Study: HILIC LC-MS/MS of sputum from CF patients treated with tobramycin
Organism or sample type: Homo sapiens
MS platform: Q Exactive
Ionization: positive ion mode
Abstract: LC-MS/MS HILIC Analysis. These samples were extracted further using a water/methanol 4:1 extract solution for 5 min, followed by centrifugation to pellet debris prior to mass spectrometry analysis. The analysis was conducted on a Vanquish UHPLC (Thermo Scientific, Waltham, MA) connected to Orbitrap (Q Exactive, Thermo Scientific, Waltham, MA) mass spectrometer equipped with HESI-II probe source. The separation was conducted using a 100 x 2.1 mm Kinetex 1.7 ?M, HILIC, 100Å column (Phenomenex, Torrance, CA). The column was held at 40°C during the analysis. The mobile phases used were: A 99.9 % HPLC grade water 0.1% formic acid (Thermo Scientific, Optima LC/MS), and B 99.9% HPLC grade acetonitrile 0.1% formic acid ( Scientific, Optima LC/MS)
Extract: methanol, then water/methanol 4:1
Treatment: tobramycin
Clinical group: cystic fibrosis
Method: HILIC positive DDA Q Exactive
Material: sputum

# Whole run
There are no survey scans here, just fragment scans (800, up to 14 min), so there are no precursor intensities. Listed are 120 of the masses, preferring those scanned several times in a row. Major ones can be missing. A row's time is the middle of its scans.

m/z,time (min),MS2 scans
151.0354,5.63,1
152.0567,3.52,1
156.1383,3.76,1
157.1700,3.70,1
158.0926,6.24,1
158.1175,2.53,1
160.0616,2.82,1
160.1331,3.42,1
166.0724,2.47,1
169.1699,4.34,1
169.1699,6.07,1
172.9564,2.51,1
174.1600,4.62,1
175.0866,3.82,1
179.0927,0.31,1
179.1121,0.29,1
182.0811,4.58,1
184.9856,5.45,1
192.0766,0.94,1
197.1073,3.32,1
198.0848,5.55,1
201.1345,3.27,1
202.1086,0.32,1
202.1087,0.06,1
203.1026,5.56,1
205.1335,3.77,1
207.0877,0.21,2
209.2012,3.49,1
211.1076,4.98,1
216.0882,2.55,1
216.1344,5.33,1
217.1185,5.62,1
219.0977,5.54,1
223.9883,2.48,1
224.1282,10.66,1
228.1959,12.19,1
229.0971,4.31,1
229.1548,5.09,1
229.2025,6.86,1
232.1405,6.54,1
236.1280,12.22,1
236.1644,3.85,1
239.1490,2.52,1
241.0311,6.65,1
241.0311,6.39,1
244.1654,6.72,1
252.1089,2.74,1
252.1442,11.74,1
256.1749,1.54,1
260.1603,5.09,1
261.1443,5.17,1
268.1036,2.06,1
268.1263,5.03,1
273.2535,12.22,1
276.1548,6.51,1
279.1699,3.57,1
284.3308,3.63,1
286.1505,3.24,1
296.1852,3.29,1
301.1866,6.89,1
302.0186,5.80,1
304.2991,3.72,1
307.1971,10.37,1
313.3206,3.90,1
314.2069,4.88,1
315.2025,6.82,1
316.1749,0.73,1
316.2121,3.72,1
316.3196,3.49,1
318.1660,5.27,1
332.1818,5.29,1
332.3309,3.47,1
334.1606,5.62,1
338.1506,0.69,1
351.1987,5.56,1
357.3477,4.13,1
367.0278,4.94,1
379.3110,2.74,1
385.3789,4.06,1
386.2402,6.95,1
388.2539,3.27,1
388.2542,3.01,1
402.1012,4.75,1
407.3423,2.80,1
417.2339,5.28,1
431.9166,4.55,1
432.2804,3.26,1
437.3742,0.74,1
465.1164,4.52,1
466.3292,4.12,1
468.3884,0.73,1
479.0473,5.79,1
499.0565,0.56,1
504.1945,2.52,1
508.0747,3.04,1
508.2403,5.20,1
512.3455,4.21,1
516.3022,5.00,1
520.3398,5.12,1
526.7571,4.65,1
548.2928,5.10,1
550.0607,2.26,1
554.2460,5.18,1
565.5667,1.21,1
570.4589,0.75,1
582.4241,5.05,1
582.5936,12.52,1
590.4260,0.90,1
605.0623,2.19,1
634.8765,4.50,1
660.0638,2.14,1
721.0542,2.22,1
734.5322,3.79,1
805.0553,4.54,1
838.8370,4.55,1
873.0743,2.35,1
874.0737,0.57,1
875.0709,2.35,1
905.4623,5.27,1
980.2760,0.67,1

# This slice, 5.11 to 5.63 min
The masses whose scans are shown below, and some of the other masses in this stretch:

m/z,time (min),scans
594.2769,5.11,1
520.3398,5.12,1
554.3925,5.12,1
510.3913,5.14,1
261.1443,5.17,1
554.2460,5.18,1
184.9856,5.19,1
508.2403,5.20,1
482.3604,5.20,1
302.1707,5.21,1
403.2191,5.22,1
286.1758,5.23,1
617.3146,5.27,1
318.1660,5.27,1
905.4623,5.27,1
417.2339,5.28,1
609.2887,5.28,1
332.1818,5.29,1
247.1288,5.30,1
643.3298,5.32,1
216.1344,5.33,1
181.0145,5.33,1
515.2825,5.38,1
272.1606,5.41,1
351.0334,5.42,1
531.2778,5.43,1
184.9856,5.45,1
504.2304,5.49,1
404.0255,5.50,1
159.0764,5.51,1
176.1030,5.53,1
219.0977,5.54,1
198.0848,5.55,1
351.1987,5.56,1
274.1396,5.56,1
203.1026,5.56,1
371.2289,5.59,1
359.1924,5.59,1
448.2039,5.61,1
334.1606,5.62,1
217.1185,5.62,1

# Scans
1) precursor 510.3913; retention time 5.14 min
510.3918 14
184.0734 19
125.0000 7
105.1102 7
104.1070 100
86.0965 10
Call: C26H56NO6P, seen as [M+H]+: LPC O-18:0.
Peak assignments:
  86.0965: C5H12N+
  104.1070: C5H14NO+
  125.0000: C2H6O4P+
  184.0734: C5H15NO4P+
  510.3918: precursor

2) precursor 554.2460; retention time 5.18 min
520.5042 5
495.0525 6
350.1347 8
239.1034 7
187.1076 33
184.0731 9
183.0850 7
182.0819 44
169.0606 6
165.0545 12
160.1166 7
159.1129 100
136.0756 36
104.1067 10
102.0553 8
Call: By mass alone: 169.0606 C7H9N2O3+, 159.1129 C7H15N2O2+, 136.0756 C8H10NO+, 104.1067 C5H14NO+, 102.0553 C4H8NO2+. Often a marker: 136.0756 (tyrosine immonium); isomers are possible. No confident formula. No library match.

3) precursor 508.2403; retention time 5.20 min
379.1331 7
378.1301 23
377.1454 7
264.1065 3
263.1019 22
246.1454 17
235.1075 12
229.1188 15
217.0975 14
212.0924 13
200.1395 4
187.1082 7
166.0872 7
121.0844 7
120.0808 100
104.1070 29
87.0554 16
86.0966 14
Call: Likely formula C23H33N5O8 ([M+H]+, ion C23H34N5O8+).
Possible structures for C23H33N5O8 [M+H]+ (probability):
  CC(C)CC(NC(=O)C(CC(N)=O)NC(=O)C(CC(=O)O)NC(=O)C(N)Cc1ccccc1)C(=O)O (in silico) 0.06
  CCC(C)C(NC(=O)C(CC(N)=O)NC(=O)C(CC(=O)O)NC(=O)C(N)Cc1ccccc1)C(=O)O (in silico) 0.06
  none of these 0.88
Peak assignments:
  86.0966: C5H12N+
  87.0554: C3H7N2O+
  104.1070: C5H14NO+
  120.0808: C8H10N+
  166.0872: C9H12NO2+
  187.1082: C8H15N2O3+
  217.0975: C12H13N2O2+
  229.1188: C10H17N2O4+
  235.1075: C12H15N2O3+
  246.1454: C10H20N3O4+
  263.1019: C13H15N2O4+
  377.1454: C17H21N4O6+
  378.1301: C17H20N3O7+

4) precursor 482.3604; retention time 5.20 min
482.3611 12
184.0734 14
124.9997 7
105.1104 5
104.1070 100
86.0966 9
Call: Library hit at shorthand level: LPC O-16:0 | C24H52NO6P | [M+H]+.
Peak assignments:
  86.0966: C5H12N+
  104.1070: C5H14NO+
  124.9997: C2H6O4P+
  184.0734: C5H15NO4P+
  482.3611: precursor

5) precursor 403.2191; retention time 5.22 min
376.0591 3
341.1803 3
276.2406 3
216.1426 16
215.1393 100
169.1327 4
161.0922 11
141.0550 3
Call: Likely formula C17H30N4O7 ([M+H]+, ion C17H31N4O7+). Likely class: Polypeptides. A better scan would help confirm this.
Possible structures for C17H30N4O7 [M+H]+ (probability):
  CC(C)CC(N)C(=O)NCC(=O)NC(CC(=O)O)C(=O)NC(C(=O)O)C(C)C (in silico) 0.14
  none of these 0.86
Peak assignments:
  161.0922: C6H13N2O3+
  169.1327: C9H17N2O+
  215.1393: C10H19N2O3+

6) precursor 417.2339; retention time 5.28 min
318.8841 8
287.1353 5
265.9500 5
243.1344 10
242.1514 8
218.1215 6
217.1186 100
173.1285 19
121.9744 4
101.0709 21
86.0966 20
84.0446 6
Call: Likely formula C18H32N4O7 ([M+H]+, ion C18H33N4O7+).
Peak assignments:
  84.0446: C4H6NO+
  86.0966: C5H12N+
  101.0709: C4H9N2O+
  173.1285: C8H17N2O2+
  217.1186: C9H17N2O4+
  243.1344: C11H19N2O4+
  287.1353: C11H19N4O5+

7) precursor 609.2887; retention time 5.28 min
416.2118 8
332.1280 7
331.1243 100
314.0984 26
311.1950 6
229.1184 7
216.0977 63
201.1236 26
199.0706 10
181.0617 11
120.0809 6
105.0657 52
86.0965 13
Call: By mass alone: 120.0809 C8H10N+, 105.0657 C3H9N2O2+, 86.0965 C5H12N+. No confident formula. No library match.

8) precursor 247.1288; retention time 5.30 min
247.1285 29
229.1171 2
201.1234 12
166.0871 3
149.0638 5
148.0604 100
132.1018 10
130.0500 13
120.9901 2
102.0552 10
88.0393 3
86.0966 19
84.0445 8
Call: Likely formula C10H18N2O5 ([M+H]+, ion C10H19N2O5+).
Peak assignments:
  84.0445: C4H6NO+
  86.0966: C5H12N+
  102.0552: C4H8NO2+
  130.0500: C5H8NO3+
  132.1018: C6H14NO2+
  148.0604: C5H10NO4+ loss of C5H9NO
  201.1234: C9H17N2O3+ loss of CH2O2
  247.1285: precursor

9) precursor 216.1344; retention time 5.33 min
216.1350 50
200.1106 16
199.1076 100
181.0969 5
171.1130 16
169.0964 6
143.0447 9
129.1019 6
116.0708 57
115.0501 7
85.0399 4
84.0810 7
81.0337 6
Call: Likely formula C9H17N3O3 ([M+H]+, ion C9H18N3O3+).
Possible structures for C9H17N3O3 [M+H]+ (probability):
  1-[(2S)-2,4-diaminobutanoyl]pyrrolidine-2-carboxylic acid, NCCC(N)C(=O)N1CCCC1C(=O)O (in silico) 0.13
  none of these 0.87
Peak assignments:
  81.0337: C5H5O+
  84.0810: C5H10N+
  85.0399: C3H5N2O+
  115.0501: C4H7N2O2+
  116.0708: C5H10NO2+
  129.1019: C6H13N2O+ loss of C3H5NO2
  143.0447: C5H7N2O3+ loss of C4H11N
  169.0964: C8H13N2O2+ loss of CH5NO
  171.1130: C8H15N2O2+ loss of CH3NO
  181.0969: C9H13N2O2+ loss of H2O + NH3
  199.1076: C9H15N2O3+ loss of NH3
  216.1350: precursor

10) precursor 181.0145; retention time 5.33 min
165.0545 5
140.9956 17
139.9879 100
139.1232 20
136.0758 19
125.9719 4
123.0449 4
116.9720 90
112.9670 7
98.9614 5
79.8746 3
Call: Likely inorganic or metal-containing ion.

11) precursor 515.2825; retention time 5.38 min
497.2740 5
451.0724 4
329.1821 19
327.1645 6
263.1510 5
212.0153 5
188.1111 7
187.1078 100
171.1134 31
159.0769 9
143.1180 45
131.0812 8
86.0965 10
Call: Likely formula C22H38N6O8 ([M+H]+, ion C22H39N6O8+).
Peak assignments:
  86.0965: C5H12N+
  131.0812: C5H11N2O2+
  143.1180: C7H15N2O+
  159.0769: C6H11N2O3+
  171.1134: C8H15N2O2+
  187.1078: C8H15N2O3+
  212.0153: C3H6N3O8+
  263.1510: C13H19N4O2+
  329.1821: C14H25N4O5+

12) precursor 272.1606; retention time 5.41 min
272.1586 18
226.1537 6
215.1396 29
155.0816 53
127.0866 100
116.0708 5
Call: Likely Gly-Pro-Val, CC(C)C(NC(=O)C1CCCN1C(=O)CN)C(=O)O or a close isomer (C12H21N3O4, [M+H]+).
Peak assignments:
  116.0708: C5H10NO2+
  127.0866: C6H11N2O+
  155.0816: C7H11N2O2+
  215.1396: C10H19N2O3+ loss of C2H3NO
  272.1586: precursor

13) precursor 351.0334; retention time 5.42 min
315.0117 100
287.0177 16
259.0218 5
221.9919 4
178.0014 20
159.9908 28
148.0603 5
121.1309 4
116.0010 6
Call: Mass differences fit 2 H2O to 315.0117, CH2O2 + H2O to 287.0177. Tentative formulas, best first: C9H12N4O9P+, score 0.87. The first would be C9H11N4O9P as [M+H]+. Under C9H12N4O9P+: fragment formulas: 315.0117 C9H8N4O7P+, 287.0177 C8H8N4O6P+, 221.9919 C4H5N3O6P+, 178.0014 C3H5N3O4P+, 159.9908 C3H3N3O3P+, 148.0603 C5H10NO4+. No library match.

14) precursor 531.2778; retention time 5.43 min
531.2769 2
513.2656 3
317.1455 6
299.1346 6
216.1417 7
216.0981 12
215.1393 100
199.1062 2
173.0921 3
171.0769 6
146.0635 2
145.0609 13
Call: Likely formula C22H38N6O9 ([M+H]+, ion C22H39N6O9+). Likely class: Carboxylic acids and derivatives.
Peak assignments:
  145.0609: C5H9N2O3+
  171.0769: C7H11N2O3+
  215.1393: C10H19N2O3+
  216.0981: C8H14N3O4+
  317.1455: C12H21N4O6+
  531.2769: precursor

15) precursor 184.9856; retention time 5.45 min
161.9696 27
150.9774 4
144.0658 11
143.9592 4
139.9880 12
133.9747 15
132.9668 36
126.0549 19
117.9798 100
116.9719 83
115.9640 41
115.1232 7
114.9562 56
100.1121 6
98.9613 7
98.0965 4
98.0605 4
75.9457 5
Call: Likely inorganic or metal-containing ion.

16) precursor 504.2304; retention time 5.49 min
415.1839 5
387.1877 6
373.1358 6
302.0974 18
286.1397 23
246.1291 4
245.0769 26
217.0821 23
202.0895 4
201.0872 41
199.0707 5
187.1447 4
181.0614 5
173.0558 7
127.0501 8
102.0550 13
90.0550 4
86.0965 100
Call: Likely formula C20H33N5O10 ([M+H]+, ion C20H34N5O10+).
Peak assignments:
  86.0965: C5H12N+
  90.0550: C3H8NO2+
  102.0550: C4H8NO2+
  127.0501: C5H7N2O2+
  173.0558: C6H9N2O4+
  181.0614: C8H9N2O3+
  187.1447: C9H19N2O2+
  199.0707: C8H11N2O4+
  201.0872: C8H13N2O4+
  217.0821: C8H13N2O5+
  245.0769: C9H13N2O6+
  286.1397: C12H20N3O5+
  302.0974: C11H16N3O7+
  373.1358: C14H21N4O8+
  387.1877: C16H27N4O7+

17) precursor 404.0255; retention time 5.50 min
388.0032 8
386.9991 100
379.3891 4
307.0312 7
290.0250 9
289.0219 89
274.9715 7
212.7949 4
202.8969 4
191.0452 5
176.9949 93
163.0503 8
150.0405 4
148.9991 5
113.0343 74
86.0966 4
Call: Likely formula C9H12N2O11P2 ([M+NH4]+, ion C9H16N3O11P2+).
Possible structures for C9H12N2O11P2 [M+NH4]+ (probability):
  O=c1ccn(C2OC(COP(=O)(O)O)C3OP(=O)(O)OC32)c(=O)[nH]1 0.33
  O=c1ccn(C2OC(COP(=O)(O)OP(=O)(O)O)=CC2O)c(=O)[nH]1 0.06
  none of these 0.61
Peak assignments:
  86.0966: C5H12N+
  113.0343: C4H5N2O2+
  150.0405: C4H8NO5+
  163.0503: C8H7N2O2+
  176.9949: C5H6O5P+
  191.0452: C9H7N2O3+
  274.9715: C5H9O9P2+
  386.9991: C9H13N2O11P2+ loss of NH3

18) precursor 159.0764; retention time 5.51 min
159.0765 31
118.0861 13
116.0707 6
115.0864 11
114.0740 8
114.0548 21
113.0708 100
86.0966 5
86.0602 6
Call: The ion is C6H11N2O3+.
Peak assignments:
  86.0602: C4H8NO+ loss of C2H3NO2
  113.0708: C5H9N2O+ loss of CH2O2
  114.0548: C5H8NO2+ loss of CH3NO
  115.0864: C5H11N2O+ loss of CO2
  116.0707: C5H10NO2+ loss of HNCO
  159.0765: precursor

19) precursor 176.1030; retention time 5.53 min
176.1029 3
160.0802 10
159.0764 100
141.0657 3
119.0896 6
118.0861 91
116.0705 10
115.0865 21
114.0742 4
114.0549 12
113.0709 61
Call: [M+H]+ of C6H13N3O3. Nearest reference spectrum Citrulline, NC(=O)NCCCC(N)C(=O)O; the fit is partial, so an isomer is as likely.
Peak assignments:
  113.0709: C5H9N2O+ loss of CH5NO2
  114.0549: C5H8NO2+ loss of CH6N2O
  115.0865: C5H11N2O+ loss of CH3NO2
  116.0705: C5H10NO2+ loss of CH4N2O
  118.0861: C5H12NO2+ loss of CH2N2O
  141.0657: C6H9N2O2+ loss of H2O + NH3
  159.0764: C6H11N2O3+ loss of NH3
  176.1029: precursor

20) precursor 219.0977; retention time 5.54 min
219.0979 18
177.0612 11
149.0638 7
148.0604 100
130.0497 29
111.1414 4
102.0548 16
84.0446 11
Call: Likely Alanine glutamate, CC(N)C(=O)NC(CCC(=O)O)C(=O)O or a close isomer (C8H14N2O5, [M+H]+).
Peak assignments:
  84.0446: C4H6NO+
  102.0548: C4H8NO2+
  130.0497: C5H8NO3+ loss of C3H7NO2
  148.0604: C5H10NO4+ loss of C3H5NO
  219.0979: precursor

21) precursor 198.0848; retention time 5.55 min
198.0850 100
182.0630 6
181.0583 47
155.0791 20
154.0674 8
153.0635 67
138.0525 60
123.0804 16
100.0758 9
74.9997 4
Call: Elutes with scan 19, and together they fit one molecule, C6H13N3O3, as [M+H]+ there and [M+Na]+ here. Citrulline, C6H13N3O3, [M+Na]+, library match (level 2). SMILES NC(=O)NCCCC(N)C(=O)O No standard was run, so an isomer is possible.
Peak assignments:
  100.0758: C5H10NO+ loss of CH3N2NaO2
  138.0525: C5H9NNaO2+ loss of CH4N2O
  153.0635: C5H10N2NaO2+ loss of CH3NO
  155.0791: C5H12N2NaO2+ loss of HNCO
  181.0583: C6H10N2NaO3+ loss of NH3
  198.0850: precursor

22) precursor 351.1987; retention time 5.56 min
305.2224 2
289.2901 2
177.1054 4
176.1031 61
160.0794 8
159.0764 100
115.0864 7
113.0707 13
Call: Elutes with scan 21, and the two masses fit one molecule, C6H13N3O3, as [M+Na]+ there and [2M+H]+ here. So this ion is probably C12H27N6O6+.
Peak assignments:
  113.0707: C5H9N2O+
  115.0864: C5H11N2O+
  159.0764: C6H11N2O3+
  176.1031: C6H14N3O3+

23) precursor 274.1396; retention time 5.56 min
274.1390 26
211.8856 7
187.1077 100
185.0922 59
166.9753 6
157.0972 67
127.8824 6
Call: Likely formula C11H19N3O5 ([M+H]+, ion C11H20N3O5+).
Possible structures for C11H19N3O5 [M+H]+ (probability):
  Ser-Pro-Ala, CC(NC(=O)C1CCCN1C(=O)C(N)CO)C(=O)O 0.21
  none of these 0.79
Peak assignments:
  157.0972: C7H13N2O2+
  185.0922: C8H13N2O3+ loss of C3H7NO2
  187.1077: C8H15N2O3+ loss of C3H5NO2
  274.1390: precursor

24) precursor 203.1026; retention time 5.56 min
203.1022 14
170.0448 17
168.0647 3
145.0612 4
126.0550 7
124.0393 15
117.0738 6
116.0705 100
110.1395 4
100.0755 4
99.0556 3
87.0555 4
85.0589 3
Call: Likely formula C8H14N2O4 ([M+H]+, ion C8H15N2O4+).
Possible structures for C8H14N2O4 [M+H]+ (probability):
  Ser-Pro, NC(CO)C(=O)N1CCCC1C(=O)O 0.26
  2-[[(2S)-2-amino-4-oxopentanoyl]amino]propanoic acid, CC(=O)CC(N)C(=O)NC(C)C(=O)O 0.14
  none of these 0.60
Peak assignments:
  100.0755: C5H10NO+
  116.0705: C5H10NO2+ loss of C3H5NO2
  124.0393: C6H6NO2+
  126.0550: C6H8NO2+ loss of C2H7NO2
  145.0612: C5H9N2O3+ loss of C3H6O
  203.1022: precursor

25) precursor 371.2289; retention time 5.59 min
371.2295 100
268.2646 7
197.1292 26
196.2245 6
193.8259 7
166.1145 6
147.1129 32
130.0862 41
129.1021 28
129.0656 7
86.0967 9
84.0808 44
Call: The ion is C17H31N4O5+. Likely class: Polypeptides.
Possible structures (probability):
  Pyroglutamylisoleucyllysine, CCC(C)C(NC(=O)C1CCC(=O)N1)C(=O)NC(CCCCN)C(=O)O as [M+H]+ 0.22
  PyroGlu-Leu-Lys, CC(C)CC(NC(=O)C1CCC(=O)N1)C(=O)NC(CCCCN)C(=O)O as [M+H]+ 0.07
  glutamylisoleucyllysine, CCC(C)C(NC(=O)C(N)CCC(=O)O)C(=O)NC(CCCCN)C(=O)O as [M+H-H2O]+ 0.04
  glutamylleucyllysine, CC(C)CC(NC(=O)C(N)CCC(=O)O)C(=O)NC(CCCCN)C(=O)O as [M+H-H2O]+ 0.04
  none of these 0.63
Peak assignments:
  84.0808: C5H10N+
  86.0967: C5H12N+
  129.0656: C5H9N2O2+
  129.1021: C6H13N2O+
  130.0862: C6H12NO2+
  147.1129: C6H15N2O2+
  197.1292: C10H17N2O2+
  371.2295: precursor

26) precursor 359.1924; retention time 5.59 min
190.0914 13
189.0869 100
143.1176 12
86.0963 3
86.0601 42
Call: Likely formula C15H26N4O6 ([M+H]+, ion C15H27N4O6+).
Possible structures for C15H26N4O6 [M+H]+ (probability):
  CC(C)CC(NC(=O)CN)C(=O)N1CC(O)CC1C(=O)NCC(=O)O (in silico) 0.10
  CCC(C)C(NC(=O)CN)C(=O)N1CC(O)CC1C(=O)NCC(=O)O (in silico) 0.04
  none of these 0.86
Peak assignments:
  86.0601: C4H8NO+
  143.1176: C7H15N2O+
  189.0869: C7H13N2O4+

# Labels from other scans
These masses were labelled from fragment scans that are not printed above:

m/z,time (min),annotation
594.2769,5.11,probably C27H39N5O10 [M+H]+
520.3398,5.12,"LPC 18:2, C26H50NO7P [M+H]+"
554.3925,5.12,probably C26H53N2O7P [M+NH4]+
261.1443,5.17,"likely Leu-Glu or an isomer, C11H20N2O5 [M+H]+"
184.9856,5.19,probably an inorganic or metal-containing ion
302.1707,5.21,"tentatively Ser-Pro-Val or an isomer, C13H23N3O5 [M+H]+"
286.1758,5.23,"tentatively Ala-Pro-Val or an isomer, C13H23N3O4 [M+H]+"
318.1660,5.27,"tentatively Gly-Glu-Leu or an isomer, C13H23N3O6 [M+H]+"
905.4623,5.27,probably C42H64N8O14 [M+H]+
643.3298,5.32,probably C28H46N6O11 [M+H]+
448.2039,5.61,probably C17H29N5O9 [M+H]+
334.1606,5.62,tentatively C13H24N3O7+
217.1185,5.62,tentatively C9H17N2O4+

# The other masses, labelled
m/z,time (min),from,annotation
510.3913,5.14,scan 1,"putatively LPC O-18:0, C26H56NO6P [M+H]+"
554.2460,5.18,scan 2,unknown
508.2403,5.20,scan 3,probably C23H33N5O8 [M+H]+
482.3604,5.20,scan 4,"putatively LPC O-16:0, C24H52NO6P [M+H]+"
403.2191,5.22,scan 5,probably C17H30N4O7 [M+H]+
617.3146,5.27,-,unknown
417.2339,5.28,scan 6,probably C18H32N4O7 [M+H]+
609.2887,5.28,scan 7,unknown
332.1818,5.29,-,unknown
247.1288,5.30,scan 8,probably C10H18N2O5 [M+H]+
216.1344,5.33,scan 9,probably C9H17N3O3 [M+H]+
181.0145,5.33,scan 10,probably an inorganic or metal-containing ion
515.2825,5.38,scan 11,probably C22H38N6O8 [M+H]+
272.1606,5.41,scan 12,"likely Gly-Pro-Val or an isomer, C12H21N3O4 [M+H]+"
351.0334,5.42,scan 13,unknown
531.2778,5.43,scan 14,probably C22H38N6O9 [M+H]+
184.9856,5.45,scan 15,probably an inorganic or metal-containing ion
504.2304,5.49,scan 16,probably C20H33N5O10 [M+H]+
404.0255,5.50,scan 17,probably C9H12N2O11P2 [M+NH4]+
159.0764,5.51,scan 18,C6H11N2O3+
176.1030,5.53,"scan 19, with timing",probably [M+H]+ of the molecule that gives 198.0848 (putatively Citrulline)
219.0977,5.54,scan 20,"likely Alanine glutamate or an isomer, C8H14N2O5 [M+H]+"
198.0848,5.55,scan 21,"putatively Citrulline, C6H13N3O3 [M+Na]+"
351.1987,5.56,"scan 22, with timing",probably [2M+H]+ of the molecule that gives 198.0848 (putatively Citrulline)
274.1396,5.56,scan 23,probably C11H19N3O5 [M+H]+
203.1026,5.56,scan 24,probably C8H14N2O4 [M+H]+
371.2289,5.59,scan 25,C17H31N4O5+
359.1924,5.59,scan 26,probably C15H26N4O6 [M+H]+

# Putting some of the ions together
- At 5.55 min, 3 masses probably come from one molecule, putatively Citrulline (C6H13N3O3): 198.0848 [M+Na]+, 176.1030 [M+H]+ and 351.1987 [2M+H]+.